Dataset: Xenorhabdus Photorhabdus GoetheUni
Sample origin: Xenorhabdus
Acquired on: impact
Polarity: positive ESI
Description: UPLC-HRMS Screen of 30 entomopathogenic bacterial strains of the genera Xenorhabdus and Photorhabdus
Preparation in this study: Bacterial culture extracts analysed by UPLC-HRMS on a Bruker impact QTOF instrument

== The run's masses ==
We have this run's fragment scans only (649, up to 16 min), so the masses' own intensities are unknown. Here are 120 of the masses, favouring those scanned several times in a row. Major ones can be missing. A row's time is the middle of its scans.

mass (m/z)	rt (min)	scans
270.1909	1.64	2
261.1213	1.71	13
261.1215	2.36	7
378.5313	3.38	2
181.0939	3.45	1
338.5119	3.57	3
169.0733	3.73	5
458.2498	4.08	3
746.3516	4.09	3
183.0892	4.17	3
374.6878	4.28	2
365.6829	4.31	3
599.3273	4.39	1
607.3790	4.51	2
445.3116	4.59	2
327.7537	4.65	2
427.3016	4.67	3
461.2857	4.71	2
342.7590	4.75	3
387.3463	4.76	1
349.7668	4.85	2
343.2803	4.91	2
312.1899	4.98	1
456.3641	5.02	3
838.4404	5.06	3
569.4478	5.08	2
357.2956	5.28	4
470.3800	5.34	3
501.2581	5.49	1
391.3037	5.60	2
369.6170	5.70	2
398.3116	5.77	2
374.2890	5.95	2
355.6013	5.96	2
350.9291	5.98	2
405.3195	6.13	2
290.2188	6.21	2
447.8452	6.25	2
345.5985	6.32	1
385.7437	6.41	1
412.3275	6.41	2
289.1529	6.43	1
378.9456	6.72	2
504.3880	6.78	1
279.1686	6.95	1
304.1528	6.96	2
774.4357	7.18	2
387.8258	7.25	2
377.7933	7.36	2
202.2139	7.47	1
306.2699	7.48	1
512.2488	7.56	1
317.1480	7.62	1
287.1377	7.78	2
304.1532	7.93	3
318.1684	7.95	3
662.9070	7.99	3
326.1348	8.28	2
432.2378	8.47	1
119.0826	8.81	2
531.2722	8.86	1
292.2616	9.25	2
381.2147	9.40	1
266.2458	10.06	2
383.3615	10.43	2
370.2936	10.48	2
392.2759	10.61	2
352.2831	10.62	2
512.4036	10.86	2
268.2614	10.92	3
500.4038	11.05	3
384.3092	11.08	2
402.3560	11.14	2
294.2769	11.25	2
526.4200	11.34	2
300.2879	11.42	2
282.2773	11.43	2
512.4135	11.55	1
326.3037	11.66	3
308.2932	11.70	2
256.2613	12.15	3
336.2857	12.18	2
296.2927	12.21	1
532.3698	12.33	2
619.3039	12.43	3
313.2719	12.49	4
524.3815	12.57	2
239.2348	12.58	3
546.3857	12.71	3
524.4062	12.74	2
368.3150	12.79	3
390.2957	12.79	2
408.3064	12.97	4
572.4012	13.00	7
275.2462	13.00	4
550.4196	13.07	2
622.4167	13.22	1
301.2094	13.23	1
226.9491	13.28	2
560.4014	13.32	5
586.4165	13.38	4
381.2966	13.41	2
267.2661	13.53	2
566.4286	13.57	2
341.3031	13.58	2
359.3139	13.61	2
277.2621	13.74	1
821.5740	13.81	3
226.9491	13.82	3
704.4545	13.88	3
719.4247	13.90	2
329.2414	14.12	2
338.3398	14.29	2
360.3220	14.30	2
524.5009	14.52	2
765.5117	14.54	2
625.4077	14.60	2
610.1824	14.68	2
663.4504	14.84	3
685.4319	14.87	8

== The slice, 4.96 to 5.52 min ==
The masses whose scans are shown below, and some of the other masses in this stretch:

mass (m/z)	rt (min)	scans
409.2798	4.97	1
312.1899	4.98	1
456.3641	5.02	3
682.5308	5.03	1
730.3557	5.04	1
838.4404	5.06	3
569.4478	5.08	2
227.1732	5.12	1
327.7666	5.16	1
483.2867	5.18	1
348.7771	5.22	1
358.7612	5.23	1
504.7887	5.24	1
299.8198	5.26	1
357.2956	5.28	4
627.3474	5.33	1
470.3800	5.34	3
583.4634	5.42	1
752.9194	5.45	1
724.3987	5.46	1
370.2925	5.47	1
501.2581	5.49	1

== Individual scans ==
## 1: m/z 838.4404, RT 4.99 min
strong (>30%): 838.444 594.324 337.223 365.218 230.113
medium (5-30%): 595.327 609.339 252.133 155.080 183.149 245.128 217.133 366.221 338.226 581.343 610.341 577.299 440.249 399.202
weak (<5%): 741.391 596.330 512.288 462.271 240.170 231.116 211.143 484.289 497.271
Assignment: [M+H]+ of C41H59N9O10; a weak lead is CCC(C)C(NC(=O)C1CCCN1C(=O)CNC(=O)C1CCCN1C(=O)C(Cc1ccccc1)NC(=O)C1CCCN1)C(=O)N1CCCC1C(=O)NC(CC(N)=O)C(=O)O or something close to it. Confidence 0.52. Likely class: Peptidomimetics.
Peak assignments:
- 155.080 = C7H11N2O2+
- 183.149 = C10H19N2O+
- 217.133 = C13H17N2O+
- 741.391 = C36H53N8O9+
- 838.444 = C41H60N9O10+ (precursor)

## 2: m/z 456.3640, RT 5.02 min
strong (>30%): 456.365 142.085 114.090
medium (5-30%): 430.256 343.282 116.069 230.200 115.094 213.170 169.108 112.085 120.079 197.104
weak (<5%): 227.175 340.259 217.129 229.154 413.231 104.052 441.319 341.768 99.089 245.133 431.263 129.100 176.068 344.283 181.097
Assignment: Small ions: 116.069 C5H10NO2+, 99.089 C5H11N2+. No formula scored well. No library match.

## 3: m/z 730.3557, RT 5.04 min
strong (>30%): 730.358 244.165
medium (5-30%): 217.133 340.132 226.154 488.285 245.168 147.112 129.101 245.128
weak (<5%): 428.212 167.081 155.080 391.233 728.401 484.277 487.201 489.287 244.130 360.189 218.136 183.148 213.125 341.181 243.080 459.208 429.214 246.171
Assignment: C35H52N7O8S+; most likely C35H51N7O8S as [M+H]+. No structure assigned. Confidence 0.94.
Chance of each structure for C35H51N7O8S [M+H]+:
- CSCCC(NC(=O)C1CCC(=O)N1)C(=O)N1CCCC1C(=O)NC(Cc1ccccc1)C(=O)N1CCCC1C(=O)NC(CCCCN)C(=O)O (in silico) 0.23
- not listed 0.77
Peak assignments:
- 129.101 = C6H13N2O+
- 147.112 = C6H15N2O2+
- 155.080 = C7H11N2O2+
- 730.358 = C35H52N7O8S+ (precursor)

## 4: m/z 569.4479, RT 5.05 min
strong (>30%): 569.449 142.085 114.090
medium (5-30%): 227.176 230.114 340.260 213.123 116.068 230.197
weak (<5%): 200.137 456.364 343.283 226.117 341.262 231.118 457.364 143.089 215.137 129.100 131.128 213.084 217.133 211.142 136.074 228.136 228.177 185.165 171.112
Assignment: Small ions: 131.128 C5H15N4+, 116.068 C5H10NO2+. Ranked ion formulas (unconfirmed): C32H61N2O6+ 0.21. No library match.

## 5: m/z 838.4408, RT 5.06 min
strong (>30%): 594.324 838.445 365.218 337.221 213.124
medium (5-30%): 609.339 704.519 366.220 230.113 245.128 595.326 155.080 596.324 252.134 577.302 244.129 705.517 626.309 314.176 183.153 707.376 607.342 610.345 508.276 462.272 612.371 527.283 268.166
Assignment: C41H60N9O10+; most likely C41H59N9O10 as [M+H]+. No structure assigned. Confidence 0.90. Likely class: Peptidomimetics. This scan alone may not settle the call.
Chance of each structure for C41H59N9O10 [M+H]+:
- CCC(C)C(NC(=O)C1CCCN1C(=O)CNC(=O)C1CCCN1C(=O)C(Cc1ccccc1)NC(=O)C1CCCN1)C(=O)N1CCCC1C(=O)NC(CC(N)=O)C(=O)O 0.42
- CC(C)CC(NC(=O)C1CCCN1C(=O)CNC(=O)C1CCCN1C(=O)C(Cc1ccccc1)NC(=O)C1CCCN1)C(=O)N1CCCC1C(=O)NC(CC(N)=O)C(=O)O (in silico) 0.04
- not listed 0.54
Peak assignments:
- 155.080 = C7H11N2O2+
- 213.124 = C15H17O+
- 268.166 = C18H22NO+
- 838.445 = C41H60N9O10+ (precursor)

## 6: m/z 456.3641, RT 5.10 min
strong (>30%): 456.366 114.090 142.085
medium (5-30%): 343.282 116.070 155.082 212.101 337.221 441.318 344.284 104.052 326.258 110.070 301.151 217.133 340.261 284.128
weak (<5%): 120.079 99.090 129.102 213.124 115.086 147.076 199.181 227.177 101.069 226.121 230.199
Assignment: Small ions: 116.070 C5H10NO2+, 115.086 C5H11N2O+, 101.069 C4H9N2O+, 99.090 C5H11N2+. No formula scored well. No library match.

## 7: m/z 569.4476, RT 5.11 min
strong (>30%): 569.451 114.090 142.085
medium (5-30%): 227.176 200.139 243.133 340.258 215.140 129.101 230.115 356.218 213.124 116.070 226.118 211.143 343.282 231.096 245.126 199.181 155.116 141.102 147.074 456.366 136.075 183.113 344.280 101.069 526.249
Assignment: Small ions: 116.070 C5H10NO2+, 101.069 C4H9N2O+. Ranked ion formulas (unconfirmed): C32H61N2O6+ 0.12. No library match.

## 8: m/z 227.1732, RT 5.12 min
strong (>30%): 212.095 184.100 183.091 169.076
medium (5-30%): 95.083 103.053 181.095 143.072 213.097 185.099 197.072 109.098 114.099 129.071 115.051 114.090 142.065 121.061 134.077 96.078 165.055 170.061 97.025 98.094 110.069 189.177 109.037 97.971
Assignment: Small ions: 98.094 C6H12N+. No formula scored well. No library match.

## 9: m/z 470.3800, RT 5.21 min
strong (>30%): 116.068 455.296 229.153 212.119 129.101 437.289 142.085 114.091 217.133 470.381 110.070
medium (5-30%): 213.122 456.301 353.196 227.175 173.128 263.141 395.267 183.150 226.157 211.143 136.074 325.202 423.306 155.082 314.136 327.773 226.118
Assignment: Small ions: 116.068 C5H10NO2+. No formula scored well. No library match.

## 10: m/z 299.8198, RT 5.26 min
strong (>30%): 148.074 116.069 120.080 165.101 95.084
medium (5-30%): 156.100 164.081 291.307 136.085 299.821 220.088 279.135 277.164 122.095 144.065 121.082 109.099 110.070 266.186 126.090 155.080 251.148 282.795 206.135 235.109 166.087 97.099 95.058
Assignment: Small ions: 97.099 C7H13+. No formula scored well. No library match.

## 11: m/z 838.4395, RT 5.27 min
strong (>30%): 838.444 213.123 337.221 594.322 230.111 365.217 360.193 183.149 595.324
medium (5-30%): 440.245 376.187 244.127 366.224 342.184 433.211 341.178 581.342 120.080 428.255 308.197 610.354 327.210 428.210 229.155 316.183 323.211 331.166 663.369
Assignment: C41H60N9O10+; most likely C41H59N9O10 as [M+H]+. No structure assigned. This scan alone may not settle the call. Confidence 0.78.
Chance of each structure for C41H59N9O10 [M+H]+:
- CCC(C)C(NC(=O)C1CCCN1C(=O)CNC(=O)C1CCCN1C(=O)C(Cc1ccccc1)NC(=O)C1CCCN1)C(=O)N1CCCC1C(=O)NC(CC(N)=O)C(=O)O 0.37
- CC(C)CC(NC(=O)C1CCCN1C(=O)CNC(=O)C1CCCN1C(=O)C(Cc1ccccc1)NC(=O)C1CCCN1)C(=O)N1CCCC1C(=O)NC(CC(N)=O)C(=O)O (in silico) 0.03
- not listed 0.60
Peak assignments:
- 120.080 = C8H10N+
- 183.149 = C10H19N2O+
- 229.155 = C16H21O+
- 838.444 = C41H60N9O10+ (precursor)

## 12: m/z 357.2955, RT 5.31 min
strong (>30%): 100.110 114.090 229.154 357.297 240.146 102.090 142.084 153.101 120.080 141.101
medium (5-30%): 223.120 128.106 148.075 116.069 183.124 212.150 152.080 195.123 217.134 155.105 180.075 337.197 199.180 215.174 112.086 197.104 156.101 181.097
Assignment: Small ions: 116.069 C5H10NO2+, 100.110 C6H14N+. Ranked ion formulas (unconfirmed): C22H37N4+ 0.16. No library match.

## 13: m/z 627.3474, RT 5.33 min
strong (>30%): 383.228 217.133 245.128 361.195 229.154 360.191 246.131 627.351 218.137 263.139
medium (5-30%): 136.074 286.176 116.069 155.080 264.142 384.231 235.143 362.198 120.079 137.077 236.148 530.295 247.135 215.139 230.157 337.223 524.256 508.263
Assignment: [M+H]+ of C32H46N6O7; a weak lead is Isoleucine, L-prolyl-phenylalanyl-prolylglycyl-prolyl-, CCC(C)C(NC(=O)C1CCCN1C(=O)CNC(=O)C1CCCN1C(=O)C(Cc1ccccc1)NC(=O)C1CCCN1)C(=O)O or something close to it. Confidence 0.52. Likely class: Polypeptides.
Chance of each structure for C32H46N6O7 [M+H]+:
- Isoleucine, L-prolyl-phenylalanyl-prolylglycyl-prolyl-, CCC(C)C(NC(=O)C1CCCN1C(=O)CNC(=O)C1CCCN1C(=O)C(Cc1ccccc1)NC(=O)C1CCCN1)C(=O)O 0.35
- not listed 0.65
Peak assignments:
- 116.069 = C5H10NO2+
- 120.079 = C8H10N+
- 136.074 = C8H10NO+
- 155.080 = C7H11N2O2+
- 217.133 = C13H17N2O+
- 530.295 = C27H40N5O6+
- 627.351 = C32H47N6O7+ (precursor)

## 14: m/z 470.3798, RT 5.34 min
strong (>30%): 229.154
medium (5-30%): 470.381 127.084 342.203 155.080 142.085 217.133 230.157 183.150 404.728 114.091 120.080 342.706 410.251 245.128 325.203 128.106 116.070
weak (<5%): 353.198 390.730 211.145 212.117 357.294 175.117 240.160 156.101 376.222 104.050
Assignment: Small ions: 120.080 C8H10N+, 116.070 C5H10NO2+. No formula scored well. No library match.

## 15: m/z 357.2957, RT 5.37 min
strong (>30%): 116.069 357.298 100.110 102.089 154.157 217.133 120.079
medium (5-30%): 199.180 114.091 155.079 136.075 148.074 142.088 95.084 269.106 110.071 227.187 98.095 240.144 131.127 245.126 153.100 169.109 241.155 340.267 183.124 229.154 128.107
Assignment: Neutral losses: NH3 to 340.267. Small ions: 154.157 C10H20N+, 131.127 C5H15N4+, 128.107 C7H14NO+, 116.069 C5H10NO2+, 100.110 C6H14N+, 98.095 C6H12N+. No formula scored well. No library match.

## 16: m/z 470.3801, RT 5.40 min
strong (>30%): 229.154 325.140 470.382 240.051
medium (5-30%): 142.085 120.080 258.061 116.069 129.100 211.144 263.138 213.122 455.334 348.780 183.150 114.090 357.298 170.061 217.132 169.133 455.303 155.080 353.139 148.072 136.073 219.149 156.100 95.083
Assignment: Small ions: 116.069 C5H10NO2+. No formula scored well. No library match.

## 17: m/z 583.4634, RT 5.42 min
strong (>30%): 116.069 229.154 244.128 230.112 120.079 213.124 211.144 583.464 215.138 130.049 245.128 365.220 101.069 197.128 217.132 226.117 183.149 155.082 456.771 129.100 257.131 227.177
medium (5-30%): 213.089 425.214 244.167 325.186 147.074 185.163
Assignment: Small ions: 116.069 C5H10NO2+, 101.069 C4H9N2O+. Ranked ion formulas (unconfirmed): C33H63N2O6+ 0.08. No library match.

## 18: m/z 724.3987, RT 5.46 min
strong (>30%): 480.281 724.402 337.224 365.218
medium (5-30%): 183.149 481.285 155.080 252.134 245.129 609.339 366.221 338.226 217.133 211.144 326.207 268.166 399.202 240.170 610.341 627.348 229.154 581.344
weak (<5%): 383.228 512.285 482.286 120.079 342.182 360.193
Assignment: C37H54N7O8+; most likely C37H53N7O8 as [M+H]+. No structure assigned. Confidence 0.99. Likely class: Polypeptides.
Chance of each structure for C37H53N7O8 [M+H]+:
- CCC(C)C(NC(=O)C1CCCN1C(=O)CNC(=O)C1CCCN1C(=O)C(Cc1ccccc1)NC(=O)C1CCCN1)C(=O)N1CCCC1C(=O)O (in silico) 0.15
- CC(C)CC(NC(=O)C1CCCN1C(=O)CNC(=O)C1CCCN1C(=O)C(Cc1ccccc1)NC(=O)C1CCCN1)C(=O)N1CCCC1C(=O)O (in silico) 0.03
- not listed 0.82
Peak assignments:
- 120.079 = C8H10N+
- 155.080 = C7H11N2O2+
- 183.149 = C10H19N2O+
- 217.133 = C13H17N2O+
- 229.154 = C11H21N2O3+
- 627.348 = C32H47N6O7+
- 724.402 = C37H54N7O8+ (precursor)

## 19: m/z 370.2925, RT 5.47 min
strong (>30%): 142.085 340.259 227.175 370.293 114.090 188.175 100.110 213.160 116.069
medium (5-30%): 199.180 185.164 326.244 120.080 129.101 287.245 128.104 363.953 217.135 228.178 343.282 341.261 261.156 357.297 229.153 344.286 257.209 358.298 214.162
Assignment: Best ion formula, uncertain: C21H40NO4+. Confidence 0.72.
Peak assignments:
- 100.110 = C6H14N+
- 114.090 = C6H12NO+
- 116.069 = C5H10NO2+
- 120.080 = C8H10N+
- 128.104 = C7H14NO+
- 142.085 = C7H12NO2+
- 257.209 = C15H29O3+
- 343.282 = C20H39O4+
- 370.293 = C21H40NO4+ (precursor)

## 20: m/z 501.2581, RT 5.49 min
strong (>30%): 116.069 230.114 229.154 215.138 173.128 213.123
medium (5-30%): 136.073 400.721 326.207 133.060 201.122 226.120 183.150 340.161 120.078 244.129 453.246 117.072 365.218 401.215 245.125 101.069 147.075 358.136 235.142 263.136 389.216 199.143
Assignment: Small ions: 116.069 C5H10NO2+, 101.069 C4H9N2O+. No formula scored well. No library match.

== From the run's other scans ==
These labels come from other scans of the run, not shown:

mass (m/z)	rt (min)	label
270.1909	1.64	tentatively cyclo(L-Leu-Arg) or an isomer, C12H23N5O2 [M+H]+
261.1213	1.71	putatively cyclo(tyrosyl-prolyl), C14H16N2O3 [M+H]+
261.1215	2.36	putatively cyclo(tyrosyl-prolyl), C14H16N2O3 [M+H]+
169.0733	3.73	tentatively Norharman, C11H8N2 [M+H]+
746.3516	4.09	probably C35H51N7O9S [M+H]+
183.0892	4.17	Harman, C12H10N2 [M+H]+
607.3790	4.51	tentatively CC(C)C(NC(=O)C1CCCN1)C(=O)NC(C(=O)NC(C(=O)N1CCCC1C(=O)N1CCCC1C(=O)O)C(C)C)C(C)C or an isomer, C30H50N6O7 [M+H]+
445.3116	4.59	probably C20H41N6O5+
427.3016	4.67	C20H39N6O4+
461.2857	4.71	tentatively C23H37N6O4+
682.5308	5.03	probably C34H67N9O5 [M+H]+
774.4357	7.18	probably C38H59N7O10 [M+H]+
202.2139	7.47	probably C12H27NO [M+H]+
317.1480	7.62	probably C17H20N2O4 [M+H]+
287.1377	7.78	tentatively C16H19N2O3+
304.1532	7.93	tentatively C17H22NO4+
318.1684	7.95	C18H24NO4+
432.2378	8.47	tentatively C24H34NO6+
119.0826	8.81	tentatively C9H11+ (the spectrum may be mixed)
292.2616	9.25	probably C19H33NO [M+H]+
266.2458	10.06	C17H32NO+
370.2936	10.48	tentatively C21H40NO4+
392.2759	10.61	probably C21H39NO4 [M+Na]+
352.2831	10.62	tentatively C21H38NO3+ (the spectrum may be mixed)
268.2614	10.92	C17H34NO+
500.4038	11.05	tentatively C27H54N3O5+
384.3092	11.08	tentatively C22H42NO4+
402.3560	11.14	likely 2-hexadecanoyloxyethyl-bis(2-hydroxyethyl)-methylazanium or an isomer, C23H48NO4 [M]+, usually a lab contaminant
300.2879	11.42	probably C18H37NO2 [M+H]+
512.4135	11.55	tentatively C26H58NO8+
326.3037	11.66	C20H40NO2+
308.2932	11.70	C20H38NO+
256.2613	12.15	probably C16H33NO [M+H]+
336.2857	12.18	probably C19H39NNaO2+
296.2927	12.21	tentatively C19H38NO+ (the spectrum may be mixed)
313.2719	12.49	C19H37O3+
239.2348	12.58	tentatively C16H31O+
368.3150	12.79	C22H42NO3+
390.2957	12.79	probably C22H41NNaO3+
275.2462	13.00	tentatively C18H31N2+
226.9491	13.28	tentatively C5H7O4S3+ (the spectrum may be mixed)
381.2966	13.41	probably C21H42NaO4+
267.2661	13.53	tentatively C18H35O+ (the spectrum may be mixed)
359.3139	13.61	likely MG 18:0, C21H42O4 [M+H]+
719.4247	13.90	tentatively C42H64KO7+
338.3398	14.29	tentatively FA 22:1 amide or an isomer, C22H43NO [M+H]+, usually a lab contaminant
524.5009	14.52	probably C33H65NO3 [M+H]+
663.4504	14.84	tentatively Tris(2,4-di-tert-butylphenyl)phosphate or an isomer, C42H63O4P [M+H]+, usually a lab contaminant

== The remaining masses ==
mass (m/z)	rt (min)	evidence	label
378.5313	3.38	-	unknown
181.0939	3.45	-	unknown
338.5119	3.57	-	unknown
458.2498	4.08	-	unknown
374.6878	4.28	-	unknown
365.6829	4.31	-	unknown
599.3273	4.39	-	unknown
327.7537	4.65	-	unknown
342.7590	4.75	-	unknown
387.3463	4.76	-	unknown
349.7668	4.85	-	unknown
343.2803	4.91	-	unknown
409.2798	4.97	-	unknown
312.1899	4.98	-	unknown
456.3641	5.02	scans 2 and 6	unknown
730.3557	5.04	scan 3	probably C35H51N7O8S [M+H]+
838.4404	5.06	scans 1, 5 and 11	tentatively CCC(C)C(NC(=O)C1CCCN1C(=O)CNC(=O)C1CCCN1C(=O)C(Cc1ccccc1)NC(=O)C1CCCN1)C(=O)N1CCCC1C(=O)NC(CC(N)=O)C(=O)O or an isomer, C41H59N9O10 [M+H]+
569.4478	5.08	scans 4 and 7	unknown
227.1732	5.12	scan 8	unknown
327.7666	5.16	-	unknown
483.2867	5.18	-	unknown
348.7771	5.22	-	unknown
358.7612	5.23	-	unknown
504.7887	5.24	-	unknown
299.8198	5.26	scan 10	unknown
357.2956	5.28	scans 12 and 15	unknown
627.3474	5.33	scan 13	tentatively Isoleucine, L-prolyl-phenylalanyl-prolylglycyl-prolyl- or an isomer, C32H46N6O7 [M+H]+
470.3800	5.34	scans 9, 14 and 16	unknown
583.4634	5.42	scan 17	unknown
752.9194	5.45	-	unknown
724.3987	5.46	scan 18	probably C37H53N7O8 [M+H]+
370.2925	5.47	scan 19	tentatively C21H40NO4+
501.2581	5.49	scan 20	unknown
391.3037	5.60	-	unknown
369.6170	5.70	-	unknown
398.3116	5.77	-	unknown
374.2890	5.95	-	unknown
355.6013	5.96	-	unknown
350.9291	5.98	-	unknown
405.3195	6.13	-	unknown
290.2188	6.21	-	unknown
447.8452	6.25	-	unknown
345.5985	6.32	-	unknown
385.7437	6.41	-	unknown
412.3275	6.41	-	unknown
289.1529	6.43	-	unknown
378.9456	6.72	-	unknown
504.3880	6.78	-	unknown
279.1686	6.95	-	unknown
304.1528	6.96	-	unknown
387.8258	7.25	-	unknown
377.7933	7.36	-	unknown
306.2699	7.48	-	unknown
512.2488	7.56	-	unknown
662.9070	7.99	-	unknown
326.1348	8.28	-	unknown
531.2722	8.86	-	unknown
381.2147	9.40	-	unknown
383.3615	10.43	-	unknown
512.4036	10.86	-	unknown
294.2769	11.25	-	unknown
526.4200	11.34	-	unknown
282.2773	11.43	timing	probably [M+H-H2O]+ of the molecule that gives 300.2879 (C18H37NO2)
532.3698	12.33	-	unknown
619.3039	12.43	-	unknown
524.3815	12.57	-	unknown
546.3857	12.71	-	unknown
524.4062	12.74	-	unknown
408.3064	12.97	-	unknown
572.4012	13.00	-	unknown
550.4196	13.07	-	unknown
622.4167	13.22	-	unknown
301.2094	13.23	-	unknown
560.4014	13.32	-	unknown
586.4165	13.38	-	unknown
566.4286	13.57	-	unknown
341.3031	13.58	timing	probably [M+H-H2O]+ of the molecule that gives 359.3139 (likely MG 18:0)
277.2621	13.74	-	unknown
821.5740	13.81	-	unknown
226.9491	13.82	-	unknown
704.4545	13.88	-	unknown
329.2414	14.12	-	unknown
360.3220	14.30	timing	probably [M+Na]+ of the molecule that gives 338.3398 (tentatively FA 22:1 amide or an isomer), usually a lab contaminant
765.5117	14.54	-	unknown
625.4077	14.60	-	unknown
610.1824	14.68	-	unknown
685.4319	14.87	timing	probably [M+Na]+ of the molecule that gives 663.4504 (tentatively Tris(2,4-di-tert-butylphenyl)phosphate or an isomer), usually a lab contaminant

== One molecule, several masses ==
- At 11.42 min, 2 masses probably come from one molecule, C18H37NO2: 300.2879 [M+H]+ and 282.2773 [M+H-H2O]+.
- At 13.61 min, 2 masses probably come from one molecule, likely MG 18:0 (C21H42O4): 359.3139 [M+H]+ and 341.3031 [M+H-H2O]+.
- At 14.29 min, 2 masses probably come from one molecule, tentatively FA 22:1 amide or an isomer (C22H43NO), usually a lab contaminant: 338.3398 [M+H]+ and 360.3220 [M+Na]+.
- At 14.84 min, 2 masses probably come from one molecule, tentatively Tris(2,4-di-tert-butylphenyl)phosphate or an isomer (C42H63O4P), usually a lab contaminant: 663.4504 [M+H]+ and 685.4319 [M+Na]+.